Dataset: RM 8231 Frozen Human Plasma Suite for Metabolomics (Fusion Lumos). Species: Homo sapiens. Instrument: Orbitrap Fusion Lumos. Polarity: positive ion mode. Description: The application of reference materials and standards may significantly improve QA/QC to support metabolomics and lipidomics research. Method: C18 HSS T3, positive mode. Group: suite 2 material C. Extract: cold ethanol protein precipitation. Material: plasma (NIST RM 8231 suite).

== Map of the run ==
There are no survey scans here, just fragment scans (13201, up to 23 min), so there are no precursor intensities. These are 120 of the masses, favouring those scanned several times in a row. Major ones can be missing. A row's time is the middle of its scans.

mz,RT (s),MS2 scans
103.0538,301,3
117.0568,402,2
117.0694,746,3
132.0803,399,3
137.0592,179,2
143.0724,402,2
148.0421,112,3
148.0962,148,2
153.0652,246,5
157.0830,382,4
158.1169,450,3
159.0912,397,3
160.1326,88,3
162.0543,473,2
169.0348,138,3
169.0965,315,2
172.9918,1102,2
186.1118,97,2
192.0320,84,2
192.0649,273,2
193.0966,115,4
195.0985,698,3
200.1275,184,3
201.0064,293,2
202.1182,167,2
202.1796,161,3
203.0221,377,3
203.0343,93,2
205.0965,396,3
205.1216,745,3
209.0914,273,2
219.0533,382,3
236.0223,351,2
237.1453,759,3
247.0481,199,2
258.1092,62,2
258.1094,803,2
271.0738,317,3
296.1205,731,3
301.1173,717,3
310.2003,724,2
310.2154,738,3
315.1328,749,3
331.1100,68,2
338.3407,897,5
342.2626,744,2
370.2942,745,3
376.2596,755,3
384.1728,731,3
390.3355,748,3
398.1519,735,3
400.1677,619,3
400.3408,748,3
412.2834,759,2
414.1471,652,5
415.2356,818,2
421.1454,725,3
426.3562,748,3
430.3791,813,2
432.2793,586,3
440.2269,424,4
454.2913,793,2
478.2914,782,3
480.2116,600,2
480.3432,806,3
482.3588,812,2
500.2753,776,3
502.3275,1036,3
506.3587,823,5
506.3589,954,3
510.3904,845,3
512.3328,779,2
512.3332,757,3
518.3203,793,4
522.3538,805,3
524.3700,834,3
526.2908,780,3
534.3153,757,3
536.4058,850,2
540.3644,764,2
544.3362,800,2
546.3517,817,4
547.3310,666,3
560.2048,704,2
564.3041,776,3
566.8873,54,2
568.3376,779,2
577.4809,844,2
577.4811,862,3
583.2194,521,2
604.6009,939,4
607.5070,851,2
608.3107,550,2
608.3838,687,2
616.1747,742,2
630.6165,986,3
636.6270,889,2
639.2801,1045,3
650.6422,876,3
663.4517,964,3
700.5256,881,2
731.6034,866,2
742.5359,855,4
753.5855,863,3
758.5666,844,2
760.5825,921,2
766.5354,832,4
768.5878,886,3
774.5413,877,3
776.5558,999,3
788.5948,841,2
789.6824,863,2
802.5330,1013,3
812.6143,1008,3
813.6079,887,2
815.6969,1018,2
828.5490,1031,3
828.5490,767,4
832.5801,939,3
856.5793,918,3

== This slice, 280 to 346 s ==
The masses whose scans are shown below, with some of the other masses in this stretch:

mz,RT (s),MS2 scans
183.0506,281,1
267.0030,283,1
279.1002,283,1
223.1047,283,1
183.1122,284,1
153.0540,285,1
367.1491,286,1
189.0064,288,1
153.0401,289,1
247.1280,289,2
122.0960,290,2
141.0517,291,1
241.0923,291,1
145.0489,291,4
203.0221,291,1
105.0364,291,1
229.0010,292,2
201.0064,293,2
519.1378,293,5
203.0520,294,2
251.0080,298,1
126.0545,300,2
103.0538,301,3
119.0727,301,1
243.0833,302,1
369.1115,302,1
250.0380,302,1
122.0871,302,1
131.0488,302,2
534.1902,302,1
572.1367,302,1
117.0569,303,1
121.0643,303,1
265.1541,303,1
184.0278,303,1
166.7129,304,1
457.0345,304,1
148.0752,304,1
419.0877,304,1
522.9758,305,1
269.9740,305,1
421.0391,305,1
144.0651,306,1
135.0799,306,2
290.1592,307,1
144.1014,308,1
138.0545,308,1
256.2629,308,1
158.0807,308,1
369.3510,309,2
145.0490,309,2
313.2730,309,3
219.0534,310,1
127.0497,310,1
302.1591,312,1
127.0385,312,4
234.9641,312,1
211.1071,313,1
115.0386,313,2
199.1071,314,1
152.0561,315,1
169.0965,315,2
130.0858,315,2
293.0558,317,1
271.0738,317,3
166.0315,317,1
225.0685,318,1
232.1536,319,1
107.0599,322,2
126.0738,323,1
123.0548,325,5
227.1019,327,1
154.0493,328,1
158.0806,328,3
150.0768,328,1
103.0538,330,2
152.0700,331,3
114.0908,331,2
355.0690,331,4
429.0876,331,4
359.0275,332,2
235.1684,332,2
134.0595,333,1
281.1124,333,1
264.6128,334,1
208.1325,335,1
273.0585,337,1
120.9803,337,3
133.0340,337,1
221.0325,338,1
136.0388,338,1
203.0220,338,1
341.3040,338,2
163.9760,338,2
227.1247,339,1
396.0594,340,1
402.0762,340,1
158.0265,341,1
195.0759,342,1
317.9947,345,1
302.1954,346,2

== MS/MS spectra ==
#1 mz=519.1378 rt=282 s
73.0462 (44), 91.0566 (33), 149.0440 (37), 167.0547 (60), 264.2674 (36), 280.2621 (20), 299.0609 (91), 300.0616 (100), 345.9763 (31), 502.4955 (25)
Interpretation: Reads as siloxane background ion. Confidence 0.95.

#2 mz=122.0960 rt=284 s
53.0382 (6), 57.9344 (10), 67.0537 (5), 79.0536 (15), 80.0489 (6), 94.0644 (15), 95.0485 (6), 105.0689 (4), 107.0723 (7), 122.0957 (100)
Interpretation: Ion C8H12N+, likely [M+H]+ of C8H11N; structure open. Confidence 0.72.
Peak formulas, by exact mass:
  122.0957 = precursor
  107.0723 = C7H9N+•
  105.0689 = C8H9+ (NH3 lost)
  94.0644 = C6H8N+ (C2H4 lost)
  80.0489 = C5H6N+ (C3H6 lost)
  79.0536 = C6H7+ (C2H5N lost)
  67.0537 = C5H7+ (C3H5N lost)
  53.0382 = C4H5+ (C4H7N lost)
Chance of each structure for C8H11N [M+H]+:
  2,4,6-Trimethylpyridine, Cc1cc(C)nc(C)c1: 0.17
  not listed: 0.83

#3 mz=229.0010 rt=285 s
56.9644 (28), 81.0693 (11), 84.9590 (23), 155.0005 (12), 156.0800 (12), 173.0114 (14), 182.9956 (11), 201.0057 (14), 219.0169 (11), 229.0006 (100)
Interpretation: Precursor loses CO to 201.0057, CH2O2 to 182.9956, C2H2O3 to 155.0005. No confident formula. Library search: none.

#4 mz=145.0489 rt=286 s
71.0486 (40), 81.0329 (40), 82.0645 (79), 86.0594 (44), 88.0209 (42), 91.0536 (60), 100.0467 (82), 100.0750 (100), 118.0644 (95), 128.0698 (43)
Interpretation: Precursor loses CH2O2 + H2O to 81.0329, C2H2O3 to 71.0486. By mass alone: 91.0536 C7H7+, 82.0645 C5H8N+, 81.0329 C5H5O+, 71.0486 C4H7O+. Often a marker: 91.0536 (benzyl or tropylium); isomers are possible. No confident formula. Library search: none.

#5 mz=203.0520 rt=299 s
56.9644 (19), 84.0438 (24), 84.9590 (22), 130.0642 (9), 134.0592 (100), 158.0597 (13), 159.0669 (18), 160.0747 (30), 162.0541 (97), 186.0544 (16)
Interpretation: Tentative composition C6H12NaO6+. This spectrum alone may not be enough to confirm it. Much of the strong signal is not assigned to this ion.

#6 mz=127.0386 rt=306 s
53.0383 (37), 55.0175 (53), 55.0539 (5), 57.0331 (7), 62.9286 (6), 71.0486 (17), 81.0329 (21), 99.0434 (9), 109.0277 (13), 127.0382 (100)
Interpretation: Ion formula C6H7O3+; adduct and structure open. Confidence 0.99.
Peak formulas, by exact mass:
  127.0382 = precursor
  109.0277 = C6H5O2+ (H2O lost)
  99.0434 = C5H7O2+ (CO lost)
  81.0329 = C5H5O+ (CH2O2 lost)
  71.0486 = C4H7O+ (C2O2 lost)
  57.0331 = C3H5O+ (C3H2O2 lost)
  55.0539 = C4H7+ (C2O3 lost)
  55.0175 = C3H3O+ (C3H4O2 lost)
  53.0383 = C4H5+ (C2H2O3 lost)

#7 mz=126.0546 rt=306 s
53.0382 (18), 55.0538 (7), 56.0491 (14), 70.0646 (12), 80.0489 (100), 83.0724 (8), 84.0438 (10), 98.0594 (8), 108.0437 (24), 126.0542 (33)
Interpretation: Ion C6H8NO2+, likely [M+H]+ of C6H7NO2; structure open. Confidence 0.77.
Peak formulas, by exact mass:
  126.0542 = precursor
  108.0437 = C6H6NO+ (H2O lost)
  98.0594 = C5H8NO+ (CO lost)
  84.0438 = C4H6NO+ (C2H2O lost)
  80.0489 = C5H6N+ (CH2O2 lost)
  70.0646 = C4H8N+ (C2O2 lost)
  56.0491 = C3H6N+ (C3H2O2 lost)
  55.0538 = C4H7+ (C2HNO2 lost)
  53.0382 = C4H5+ (C2H3NO2 lost)
Chance of each structure for C6H7NO2 [M+H]+:
  4-Aminocatechol, Nc1ccc(O)c(O)c1: 0.12
  4-iminocyclohexa-1,5-diene-1,3-diol, N=C1C=CC(O)=CC1O: 0.04
  3-aminobenzene-1,2-diol, Nc1cccc(O)c1O: 0.03
  not listed: 0.81

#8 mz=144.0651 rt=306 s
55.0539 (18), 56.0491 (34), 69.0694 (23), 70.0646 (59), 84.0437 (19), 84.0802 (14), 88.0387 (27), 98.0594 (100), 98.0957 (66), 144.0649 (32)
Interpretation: Ion formula C6H10NO3+; adduct and structure open. Confidence 0.95.
Peak formulas, by exact mass:
  144.0649 = precursor
  98.0594 = C5H8NO+ (CH2O2 lost)
  88.0387 = C3H6NO2+ (C3H4O lost)
  84.0437 = C4H6NO+ (C2H4O2 lost)
  70.0646 = C4H8N+ (C2H2O3 lost)
  69.0694 = C5H9+ (CHNO3 lost)
  56.0491 = C3H6N+ (C3H4O3 lost)
  55.0539 = C4H7+ (C2H3NO3 lost)

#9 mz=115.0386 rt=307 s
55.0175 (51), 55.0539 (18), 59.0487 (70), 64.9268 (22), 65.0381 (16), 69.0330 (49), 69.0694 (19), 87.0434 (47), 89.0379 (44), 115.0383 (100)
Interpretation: Ion formula C5H7O3+; adduct and structure open. Confidence 0.98.
Peak formulas, by exact mass:
  115.0383 = precursor
  87.0434 = C4H7O2+ (CO lost)
  69.0330 = C4H5O+ (CH2O2 lost)
  59.0487 = C3H7O+ (C2O2 lost)
  55.0175 = C3H3O+ (C2H4O2 lost)

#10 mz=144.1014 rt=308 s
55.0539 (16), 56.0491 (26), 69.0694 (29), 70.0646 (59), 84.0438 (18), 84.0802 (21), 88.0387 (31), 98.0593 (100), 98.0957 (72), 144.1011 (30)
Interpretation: Ion formula C7H14NO2+; adduct and structure open. Confidence 0.99.
Peak formulas, by exact mass:
  144.1011 = precursor
  98.0957 = C6H12N+ (CH2O2 lost)
  98.0593 = C5H8NO+ (C2H6O lost)
  88.0387 = C3H6NO2+ (C4H8 lost)
  84.0802 = C5H10N+ (C2H4O2 lost)
  84.0438 = C4H6NO+ (C3H8O lost)
  70.0646 = C4H8N+ (C3H6O2 lost)
  69.0694 = C5H9+ (C2H5NO2 lost)
  56.0491 = C3H6N+ (C4H8O2 lost)
  55.0539 = C4H7+ (C3H7NO2 lost)

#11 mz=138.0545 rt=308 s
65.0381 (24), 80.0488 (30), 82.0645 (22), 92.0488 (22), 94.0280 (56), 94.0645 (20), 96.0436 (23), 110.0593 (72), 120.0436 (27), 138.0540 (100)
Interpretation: Ion formula C7H8NO2+; adduct and structure open. Confidence 1.00.
Peak formulas, by exact mass:
  138.0540 = precursor
  120.0436 = C7H6NO+ (H2O lost)
  110.0593 = C6H8NO+ (CO lost)
  96.0436 = C5H6NO+ (C2H2O lost)
  94.0645 = C6H8N+ (CO2 lost)
  94.0280 = C5H4NO+ (C2H4O lost)
  92.0488 = C6H6N+ (CH2O2 lost)
  82.0645 = C5H8N+ (C2O2 lost)
  80.0488 = C5H6N+ (C2H2O2 lost)
  65.0381 = C5H5+ (C2H3NO2 lost)

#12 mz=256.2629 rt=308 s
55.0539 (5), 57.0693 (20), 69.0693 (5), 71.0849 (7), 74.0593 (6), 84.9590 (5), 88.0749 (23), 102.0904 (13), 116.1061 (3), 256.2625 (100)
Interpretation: Putatively Palmitamide (C16H33NO, [M+H]+): CCCCCCCCCCCCCCCC(N)=O Lipid shorthand: FA 16:0 amide. The spectrum does not place double bonds or branches. (Lipids and lipid-like molecules / Fatty Acyls).
Peak formulas, by exact mass:
  256.2625 = precursor
  116.1061 = C6H14NO+ (C10H20 lost)
  102.0904 = C5H12NO+ (C11H22 lost)
  88.0749 = C4H10NO+ (C12H24 lost)
  74.0593 = C3H8NO+ (C13H26 lost)
  71.0849 = C5H11+ (C11H23NO lost)
  69.0693 = C5H9+ (C11H25NO lost)
  57.0693 = C4H9+ (C12H25NO lost)
  55.0539 = C4H7+

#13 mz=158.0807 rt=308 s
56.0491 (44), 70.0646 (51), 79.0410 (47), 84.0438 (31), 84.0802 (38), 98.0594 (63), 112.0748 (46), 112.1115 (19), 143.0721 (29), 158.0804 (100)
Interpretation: Ion C7H12NO3+, likely [M+H]+ of C7H11NO3; structure open. Confidence 0.71.
Peak formulas, by exact mass:
  158.0804 = precursor
  112.0748 = C6H10NO+ (CH2O2 lost)
  98.0594 = C5H8NO+ (C2H4O2 lost)
  84.0802 = C5H10N+ (C2H2O3 lost)
  84.0438 = C4H6NO+ (C3H6O2 lost)
  79.0410 = C5H5N+•
  70.0646 = C4H8N+ (C3H4O3 lost)
  56.0491 = C3H6N+ (C4H6O3 lost)

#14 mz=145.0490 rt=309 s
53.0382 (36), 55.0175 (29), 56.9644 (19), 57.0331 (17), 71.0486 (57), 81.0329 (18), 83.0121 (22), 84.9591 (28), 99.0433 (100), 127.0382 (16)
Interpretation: Ion formula C6H9O4+; adduct and structure open. Confidence 1.00.
Peak formulas, by exact mass:
  127.0382 = C6H7O3+ (H2O lost)
  99.0433 = C5H7O2+ (CH2O2 lost)
  83.0121 = C4H3O2+ (C2H6O2 lost)
  81.0329 = C5H5O+ (CH2O2 + H2O lost)
  71.0486 = C4H7O+ (C2H2O3 lost)
  57.0331 = C3H5O+ (C3H4O3 lost)
  55.0175 = C3H3O+ (C3H6O3 lost)
  53.0382 = C4H5+ (C2H4O4 lost)

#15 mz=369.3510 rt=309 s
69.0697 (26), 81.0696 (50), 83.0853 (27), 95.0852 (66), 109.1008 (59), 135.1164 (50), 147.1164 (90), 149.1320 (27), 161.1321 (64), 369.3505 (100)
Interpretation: Ion formula C27H45+; adduct and structure open. Confidence 1.00. Likely class: Steroids and steroid derivatives.
Peak formulas, by exact mass:
  369.3505 = precursor
  161.1321 = C12H17+
  149.1320 = C11H17+
  147.1164 = C11H15+
  135.1164 = C10H15+
  109.1008 = C8H13+
  95.0852 = C7H11+
  83.0853 = C6H11+
  81.0696 = C6H9+
  69.0697 = C5H9+
Chance of each structure:
  Cholestan-3-One, CC(C)CCCC(C)C1CCC2C3CCC4CC(=O)CCC4(C)C3CCC12C as [M+H-H2O]+: 0.18
  5-beta-cholestan-3-beta,6-beta-diol, CC(C)CCCC(C)C1CCC2C3CC(O)C4CC(O)CCC4(C)C3CCC12C as [M+H-2H2O]+: 0.07
  5beta-cholestane-3alpha,7alpha-diol, CC(C)CCCC(C)C1CCC2C3C(O)CC4CC(O)CCC4(C)C3CCC12C as [M+H-2H2O]+: 0.06
  5alpha-Hydroxycholesterol, CC(C)CCCC(C)C1CCC2C3CCC4(O)CC(O)CCC4(C)C3CCC12C as [M+H-2H2O]+: 0.06
  CC(C)CCCC(C)C1CCC2C3CCC4CC(O)CC(O)C4(C)C3CCC12C as [M+H-2H2O]+: 0.05
  not listed: 0.58

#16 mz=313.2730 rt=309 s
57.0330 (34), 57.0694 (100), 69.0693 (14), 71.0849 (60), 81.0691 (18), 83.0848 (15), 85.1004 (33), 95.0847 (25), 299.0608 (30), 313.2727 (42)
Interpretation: [M+H-H2O]+ of MG 16:0, C19H38O4. Confidence 0.91.
Peak formulas, by exact mass:
  313.2727 = precursor
  95.0847 = C7H11+
  85.1004 = C6H13+
  83.0848 = C6H11+
  81.0691 = C6H9+
  71.0849 = C5H11+
  69.0693 = C5H9+
  57.0694 = C4H9+
  57.0330 = C3H5O+

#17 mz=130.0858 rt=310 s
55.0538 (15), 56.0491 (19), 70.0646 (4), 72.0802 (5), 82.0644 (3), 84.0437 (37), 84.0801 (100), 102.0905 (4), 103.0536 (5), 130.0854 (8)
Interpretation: Ion formula C6H12NO2+; adduct and structure open. Confidence 1.00.
Peak formulas, by exact mass:
  130.0854 = precursor
  84.0801 = C5H10N+ (CH2O2 lost)
  84.0437 = C4H6NO+ (C2H6O lost)
  72.0802 = C4H10N+ (C2H2O2 lost)
  70.0646 = C4H8N+ (C2H4O2 lost)
  56.0491 = C3H6N+ (C3H6O2 lost)
  55.0538 = C4H7+ (C2H5NO2 lost)

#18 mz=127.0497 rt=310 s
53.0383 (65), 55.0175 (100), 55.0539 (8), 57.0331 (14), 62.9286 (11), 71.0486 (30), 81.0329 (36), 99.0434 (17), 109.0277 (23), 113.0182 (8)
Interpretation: Ion formula C5H7N2O2+; adduct and structure open. Confidence 0.99. Likely class: Diazines.
Peak formulas, by exact mass:
  71.0486 = C4H7O+ (CN2O lost)
  57.0331 = C3H5O+ (C2H2N2O lost)
  55.0539 = C4H7+ (CN2O2 lost)
  55.0175 = C3H3O+ (C2H4N2O lost)
  53.0383 = C4H5+ (CH2N2O2 lost)

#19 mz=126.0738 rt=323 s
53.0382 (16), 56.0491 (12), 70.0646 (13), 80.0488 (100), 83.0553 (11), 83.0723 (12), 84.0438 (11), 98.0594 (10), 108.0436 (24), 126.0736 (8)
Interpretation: Tentative composition C6H9N2O+. The selected precursor is its M+1 isotope peak. Confidence 0.72.

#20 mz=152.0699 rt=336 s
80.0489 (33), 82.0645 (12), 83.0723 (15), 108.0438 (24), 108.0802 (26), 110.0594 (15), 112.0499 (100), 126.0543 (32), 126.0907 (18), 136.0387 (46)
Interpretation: Tentative composition C8H10NO2+. Confidence 0.82.
Peak formulas, by exact mass:
  136.0387 = C7H6NO2+ (CH4 lost)
  126.0543 = C6H8NO2+ (C2H2 lost)
  110.0594 = C6H8NO+ (C2H2O lost)
  108.0802 = C7H10N+ (CO2 lost)
  108.0438 = C6H6NO+ (C2H4O lost)
  82.0645 = C5H8N+ (C3H2O2 lost)
  80.0489 = C5H6N+ (C3H4O2 lost)

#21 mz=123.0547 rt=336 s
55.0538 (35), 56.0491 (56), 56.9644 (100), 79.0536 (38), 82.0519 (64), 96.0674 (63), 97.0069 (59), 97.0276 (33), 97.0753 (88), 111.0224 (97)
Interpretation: Tentative composition C6H7N2O+. A better scan would help confirm this. Much of the strong signal is not assigned to this ion.

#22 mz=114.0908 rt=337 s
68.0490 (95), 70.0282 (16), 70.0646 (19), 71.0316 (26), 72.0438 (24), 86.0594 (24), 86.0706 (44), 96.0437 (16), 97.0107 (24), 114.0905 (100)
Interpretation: Ion C6H12NO+, likely [M+H]+ of C6H11NO; structure open. Confidence 0.72.
Peak formulas, by exact mass:
  114.0905 = precursor
  86.0594 = C4H8NO+ (C2H4 lost)
  72.0438 = C3H6NO+ (C3H6 lost)
  70.0646 = C4H8N+ (C2H4O lost)
  70.0282 = C3H4NO+ (C3H8 lost)
  68.0490 = C4H6N+ (C2H6O lost)
Chance of each structure for C6H11NO [M+H]+:
  Caprolactam, OC1=NCCCCC1: 0.33
  2-imino-4-methylpentanal, CC(C)CC(=N)C=O: 0.05
  2-iminohexanal, CCCCC(=N)C=O: 0.05
  not listed: 0.57

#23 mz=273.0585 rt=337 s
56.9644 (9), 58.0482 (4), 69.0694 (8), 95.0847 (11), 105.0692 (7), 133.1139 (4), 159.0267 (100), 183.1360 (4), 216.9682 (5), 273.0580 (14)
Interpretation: By mass alone: 105.0692 C8H9+, 69.0694 C5H9+. No confident formula. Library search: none.

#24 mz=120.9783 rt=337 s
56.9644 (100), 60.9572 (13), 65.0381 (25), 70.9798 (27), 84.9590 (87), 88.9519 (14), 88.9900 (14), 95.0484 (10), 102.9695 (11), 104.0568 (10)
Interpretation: Precursor loses CH4O to 88.9519, C2H4O2 to 60.9572. No confident formula. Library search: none.

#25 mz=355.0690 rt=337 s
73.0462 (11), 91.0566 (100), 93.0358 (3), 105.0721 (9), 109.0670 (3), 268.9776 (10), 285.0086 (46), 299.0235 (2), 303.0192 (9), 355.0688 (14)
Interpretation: Reads as siloxane background ion. Confidence 0.95.

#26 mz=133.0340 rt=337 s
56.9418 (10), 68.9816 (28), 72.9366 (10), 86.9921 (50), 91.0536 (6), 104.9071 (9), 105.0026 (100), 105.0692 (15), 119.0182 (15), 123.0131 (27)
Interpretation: Likely magnesium adduct ion: MgC3H9O4+. Confidence 0.97.

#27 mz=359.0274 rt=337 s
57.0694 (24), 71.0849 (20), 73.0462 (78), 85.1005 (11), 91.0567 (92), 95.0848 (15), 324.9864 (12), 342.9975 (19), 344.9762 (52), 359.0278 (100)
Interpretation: By mass alone: 95.0848 C7H11+, 85.1005 C6H13+, 71.0849 C5H11+, 57.0694 C4H9+. No confident formula. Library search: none.

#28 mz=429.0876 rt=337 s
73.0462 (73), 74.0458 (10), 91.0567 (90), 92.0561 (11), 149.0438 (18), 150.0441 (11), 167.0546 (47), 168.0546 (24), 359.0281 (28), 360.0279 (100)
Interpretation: Reads as siloxane background ion. A better scan would help confirm this. Confidence 0.93.

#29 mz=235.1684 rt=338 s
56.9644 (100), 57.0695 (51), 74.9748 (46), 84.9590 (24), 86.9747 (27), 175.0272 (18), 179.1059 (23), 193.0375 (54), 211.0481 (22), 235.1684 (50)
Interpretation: Tentative composition C15H23O2+. Much of the strong signal is not assigned to this ion.

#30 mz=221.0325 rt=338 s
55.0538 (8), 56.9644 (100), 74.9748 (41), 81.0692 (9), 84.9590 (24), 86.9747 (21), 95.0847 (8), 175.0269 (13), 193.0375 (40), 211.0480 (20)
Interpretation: Likely calcium adduct ion: CaC6H13O6+. Confidence 0.69.

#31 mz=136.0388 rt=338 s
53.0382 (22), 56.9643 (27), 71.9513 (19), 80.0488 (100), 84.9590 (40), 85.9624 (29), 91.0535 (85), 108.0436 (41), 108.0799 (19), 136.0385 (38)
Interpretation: Likely 5-Aminosalicylic acid, Nc1ccc(O)c(C(=O)O)c1 or a close isomer (C7H7NO3, [M+H-H2O]+).

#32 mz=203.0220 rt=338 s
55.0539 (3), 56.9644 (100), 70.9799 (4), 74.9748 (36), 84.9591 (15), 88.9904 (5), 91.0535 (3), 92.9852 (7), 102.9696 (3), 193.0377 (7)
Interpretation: Likely calcium adduct ion: CaC6H11O5+. Confidence 0.51.

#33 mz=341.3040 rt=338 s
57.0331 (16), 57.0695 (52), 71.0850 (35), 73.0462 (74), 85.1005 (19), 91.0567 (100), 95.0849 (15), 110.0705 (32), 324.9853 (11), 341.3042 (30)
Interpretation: Ion formula C21H41O3+; adduct and structure open. A better scan would help confirm this. Much of the strong signal is not assigned to this ion.

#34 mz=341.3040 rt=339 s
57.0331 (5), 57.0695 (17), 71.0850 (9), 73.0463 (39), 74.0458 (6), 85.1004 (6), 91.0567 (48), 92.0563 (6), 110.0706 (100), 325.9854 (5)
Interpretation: Ion formula C21H41O3+; adduct and structure open. A better scan would help confirm this. Much of the strong signal is not assigned to this ion.

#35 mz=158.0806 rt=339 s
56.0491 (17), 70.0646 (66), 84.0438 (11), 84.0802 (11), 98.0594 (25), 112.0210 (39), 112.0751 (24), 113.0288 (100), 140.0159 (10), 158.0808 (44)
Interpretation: Ion C7H12NO3+, likely [M+H]+ of C7H11NO3; structure open. Confidence 0.75.
Peak formulas, by exact mass:
  158.0808 = precursor
  112.0751 = C6H10NO+ (CH2O2 lost)
  98.0594 = C5H8NO+ (C2H4O2 lost)
  84.0802 = C5H10N+ (C2H2O3 lost)
  84.0438 = C4H6NO+ (C3H6O2 lost)
  70.0646 = C4H8N+ (C3H4O3 lost)
  56.0491 = C3H6N+ (C4H6O3 lost)

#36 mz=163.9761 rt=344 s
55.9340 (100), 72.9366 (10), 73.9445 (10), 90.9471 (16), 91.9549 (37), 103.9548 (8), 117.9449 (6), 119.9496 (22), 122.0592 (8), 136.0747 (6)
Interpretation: Reads as inorganic or metal-containing ion. Confidence 0.80.

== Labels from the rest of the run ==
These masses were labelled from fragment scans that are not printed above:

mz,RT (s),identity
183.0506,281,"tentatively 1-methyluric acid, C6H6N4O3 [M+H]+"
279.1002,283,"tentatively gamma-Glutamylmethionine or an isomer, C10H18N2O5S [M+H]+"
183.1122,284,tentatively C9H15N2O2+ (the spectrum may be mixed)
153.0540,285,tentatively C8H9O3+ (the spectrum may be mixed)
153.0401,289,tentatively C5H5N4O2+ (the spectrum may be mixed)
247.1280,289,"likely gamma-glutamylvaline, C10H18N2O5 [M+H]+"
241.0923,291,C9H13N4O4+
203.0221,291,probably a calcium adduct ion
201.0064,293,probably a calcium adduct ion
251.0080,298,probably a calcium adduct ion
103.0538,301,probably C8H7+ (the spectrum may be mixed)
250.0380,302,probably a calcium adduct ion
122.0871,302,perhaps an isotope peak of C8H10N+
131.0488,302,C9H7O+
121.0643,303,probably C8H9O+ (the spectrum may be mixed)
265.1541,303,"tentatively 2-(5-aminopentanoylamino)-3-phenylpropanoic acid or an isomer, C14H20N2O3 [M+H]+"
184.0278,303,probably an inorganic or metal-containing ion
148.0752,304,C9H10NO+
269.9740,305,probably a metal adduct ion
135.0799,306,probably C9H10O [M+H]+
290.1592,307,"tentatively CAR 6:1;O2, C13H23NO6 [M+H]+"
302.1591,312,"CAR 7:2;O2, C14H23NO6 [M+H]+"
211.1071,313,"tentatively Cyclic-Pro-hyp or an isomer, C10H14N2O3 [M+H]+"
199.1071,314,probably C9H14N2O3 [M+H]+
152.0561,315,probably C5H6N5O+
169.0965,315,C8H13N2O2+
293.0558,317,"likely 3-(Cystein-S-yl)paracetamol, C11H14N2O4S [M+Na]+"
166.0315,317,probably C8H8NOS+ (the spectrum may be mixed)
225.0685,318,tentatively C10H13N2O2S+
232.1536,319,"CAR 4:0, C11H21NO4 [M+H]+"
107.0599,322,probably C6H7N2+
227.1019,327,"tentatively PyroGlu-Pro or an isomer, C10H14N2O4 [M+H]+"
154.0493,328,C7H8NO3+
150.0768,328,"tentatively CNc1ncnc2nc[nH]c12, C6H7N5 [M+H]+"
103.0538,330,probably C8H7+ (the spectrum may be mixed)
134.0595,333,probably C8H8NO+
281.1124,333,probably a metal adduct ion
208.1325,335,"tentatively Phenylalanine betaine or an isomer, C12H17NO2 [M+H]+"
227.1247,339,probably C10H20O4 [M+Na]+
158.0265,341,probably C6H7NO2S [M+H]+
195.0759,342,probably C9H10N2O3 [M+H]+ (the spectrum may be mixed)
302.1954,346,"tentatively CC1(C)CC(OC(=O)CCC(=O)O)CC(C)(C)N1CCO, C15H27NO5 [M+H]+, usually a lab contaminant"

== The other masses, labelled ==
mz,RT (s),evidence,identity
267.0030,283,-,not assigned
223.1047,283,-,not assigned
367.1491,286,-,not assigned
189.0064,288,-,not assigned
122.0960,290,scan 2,probably C8H11N [M+H]+
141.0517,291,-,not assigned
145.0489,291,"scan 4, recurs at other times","not assigned (perhaps background, or a peak's tail)"
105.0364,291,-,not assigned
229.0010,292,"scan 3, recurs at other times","not assigned (perhaps background, or a peak's tail)"
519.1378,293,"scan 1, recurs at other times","probably a siloxane background ion (perhaps background, or a peak's tail)"
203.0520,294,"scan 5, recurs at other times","tentatively C6H12NaO6+ (the spectrum may be mixed) (perhaps background, or a peak's tail)"
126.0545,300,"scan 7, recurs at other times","probably C6H7NO2 [M+H]+ (perhaps background, or a peak's tail)"
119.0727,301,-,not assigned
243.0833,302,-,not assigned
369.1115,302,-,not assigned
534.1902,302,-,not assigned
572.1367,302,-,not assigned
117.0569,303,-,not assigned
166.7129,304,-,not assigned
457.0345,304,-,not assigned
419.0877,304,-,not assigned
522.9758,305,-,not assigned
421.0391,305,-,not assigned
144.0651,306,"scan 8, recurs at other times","C6H10NO3+ (perhaps background, or a peak's tail)"
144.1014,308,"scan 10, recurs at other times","C7H14NO2+ (perhaps background, or a peak's tail)"
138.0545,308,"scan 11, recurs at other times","C7H8NO2+ (perhaps background, or a peak's tail)"
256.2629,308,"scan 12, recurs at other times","putatively Palmitamide or an isomer, C16H33NO [M+H]+, usually a lab contaminant (perhaps background, or a peak's tail)"
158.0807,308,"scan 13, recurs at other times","probably C7H11NO3 [M+H]+ (perhaps background, or a peak's tail)"
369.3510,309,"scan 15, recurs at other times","C27H45+ (perhaps background, or a peak's tail)"
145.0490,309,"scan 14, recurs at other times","C6H9O4+ (perhaps background, or a peak's tail)"
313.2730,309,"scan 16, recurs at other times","MG 16:0, C19H38O4 [M+H-H2O]+ (perhaps background, or a peak's tail)"
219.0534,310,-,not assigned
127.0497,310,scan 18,C5H7N2O2+
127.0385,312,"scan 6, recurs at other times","C6H7O3+ (perhaps background, or a peak's tail)"
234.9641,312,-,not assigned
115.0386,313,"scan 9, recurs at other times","C5H7O3+ (perhaps background, or a peak's tail)"
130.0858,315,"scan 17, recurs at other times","C6H12NO2+ (perhaps background, or a peak's tail)"
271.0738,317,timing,probably [M+H]+ of the molecule that gives 293.0558 (likely 3-(Cystein-S-yl)paracetamol)
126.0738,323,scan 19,perhaps an isotope peak of C6H9N2O+
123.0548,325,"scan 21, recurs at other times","tentatively C6H7N2O+ (the spectrum may be mixed) (perhaps background, or a peak's tail)"
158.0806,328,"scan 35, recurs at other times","probably C7H11NO3 [M+H]+ (perhaps background, or a peak's tail)"
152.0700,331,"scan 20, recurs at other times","tentatively C8H10NO2+ (perhaps background, or a peak's tail)"
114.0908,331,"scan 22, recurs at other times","probably C6H11NO [M+H]+ (perhaps background, or a peak's tail)"
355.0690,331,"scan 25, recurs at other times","probably a siloxane background ion (perhaps background, or a peak's tail)"
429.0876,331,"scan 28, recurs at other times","probably a siloxane background ion (perhaps background, or a peak's tail)"
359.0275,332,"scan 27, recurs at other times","not assigned (perhaps background, or a peak's tail)"
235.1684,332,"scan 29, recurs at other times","tentatively C15H23O2+ (the spectrum may be mixed) (perhaps background, or a peak's tail)"
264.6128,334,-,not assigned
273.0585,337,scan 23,not assigned
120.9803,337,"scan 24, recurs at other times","not assigned (perhaps background, or a peak's tail)"
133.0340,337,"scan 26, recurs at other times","probably a magnesium adduct ion (perhaps background, or a peak's tail)"
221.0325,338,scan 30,probably a calcium adduct ion
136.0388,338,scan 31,"likely 5-Aminosalicylic acid or an isomer, C7H7NO3 [M+H-H2O]+"
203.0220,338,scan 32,probably a calcium adduct ion
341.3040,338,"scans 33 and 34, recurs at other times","probably C21H41O3+ (the spectrum may be mixed) (perhaps background, or a peak's tail)"
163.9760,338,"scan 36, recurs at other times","probably an inorganic or metal-containing ion (perhaps background, or a peak's tail)"
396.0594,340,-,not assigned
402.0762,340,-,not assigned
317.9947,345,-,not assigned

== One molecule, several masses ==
- At 317 s, 2 masses probably come from one molecule, likely 3-(Cystein-S-yl)paracetamol (C11H14N2O4S): 293.0558 [M+Na]+ and 271.0738 [M+H]+.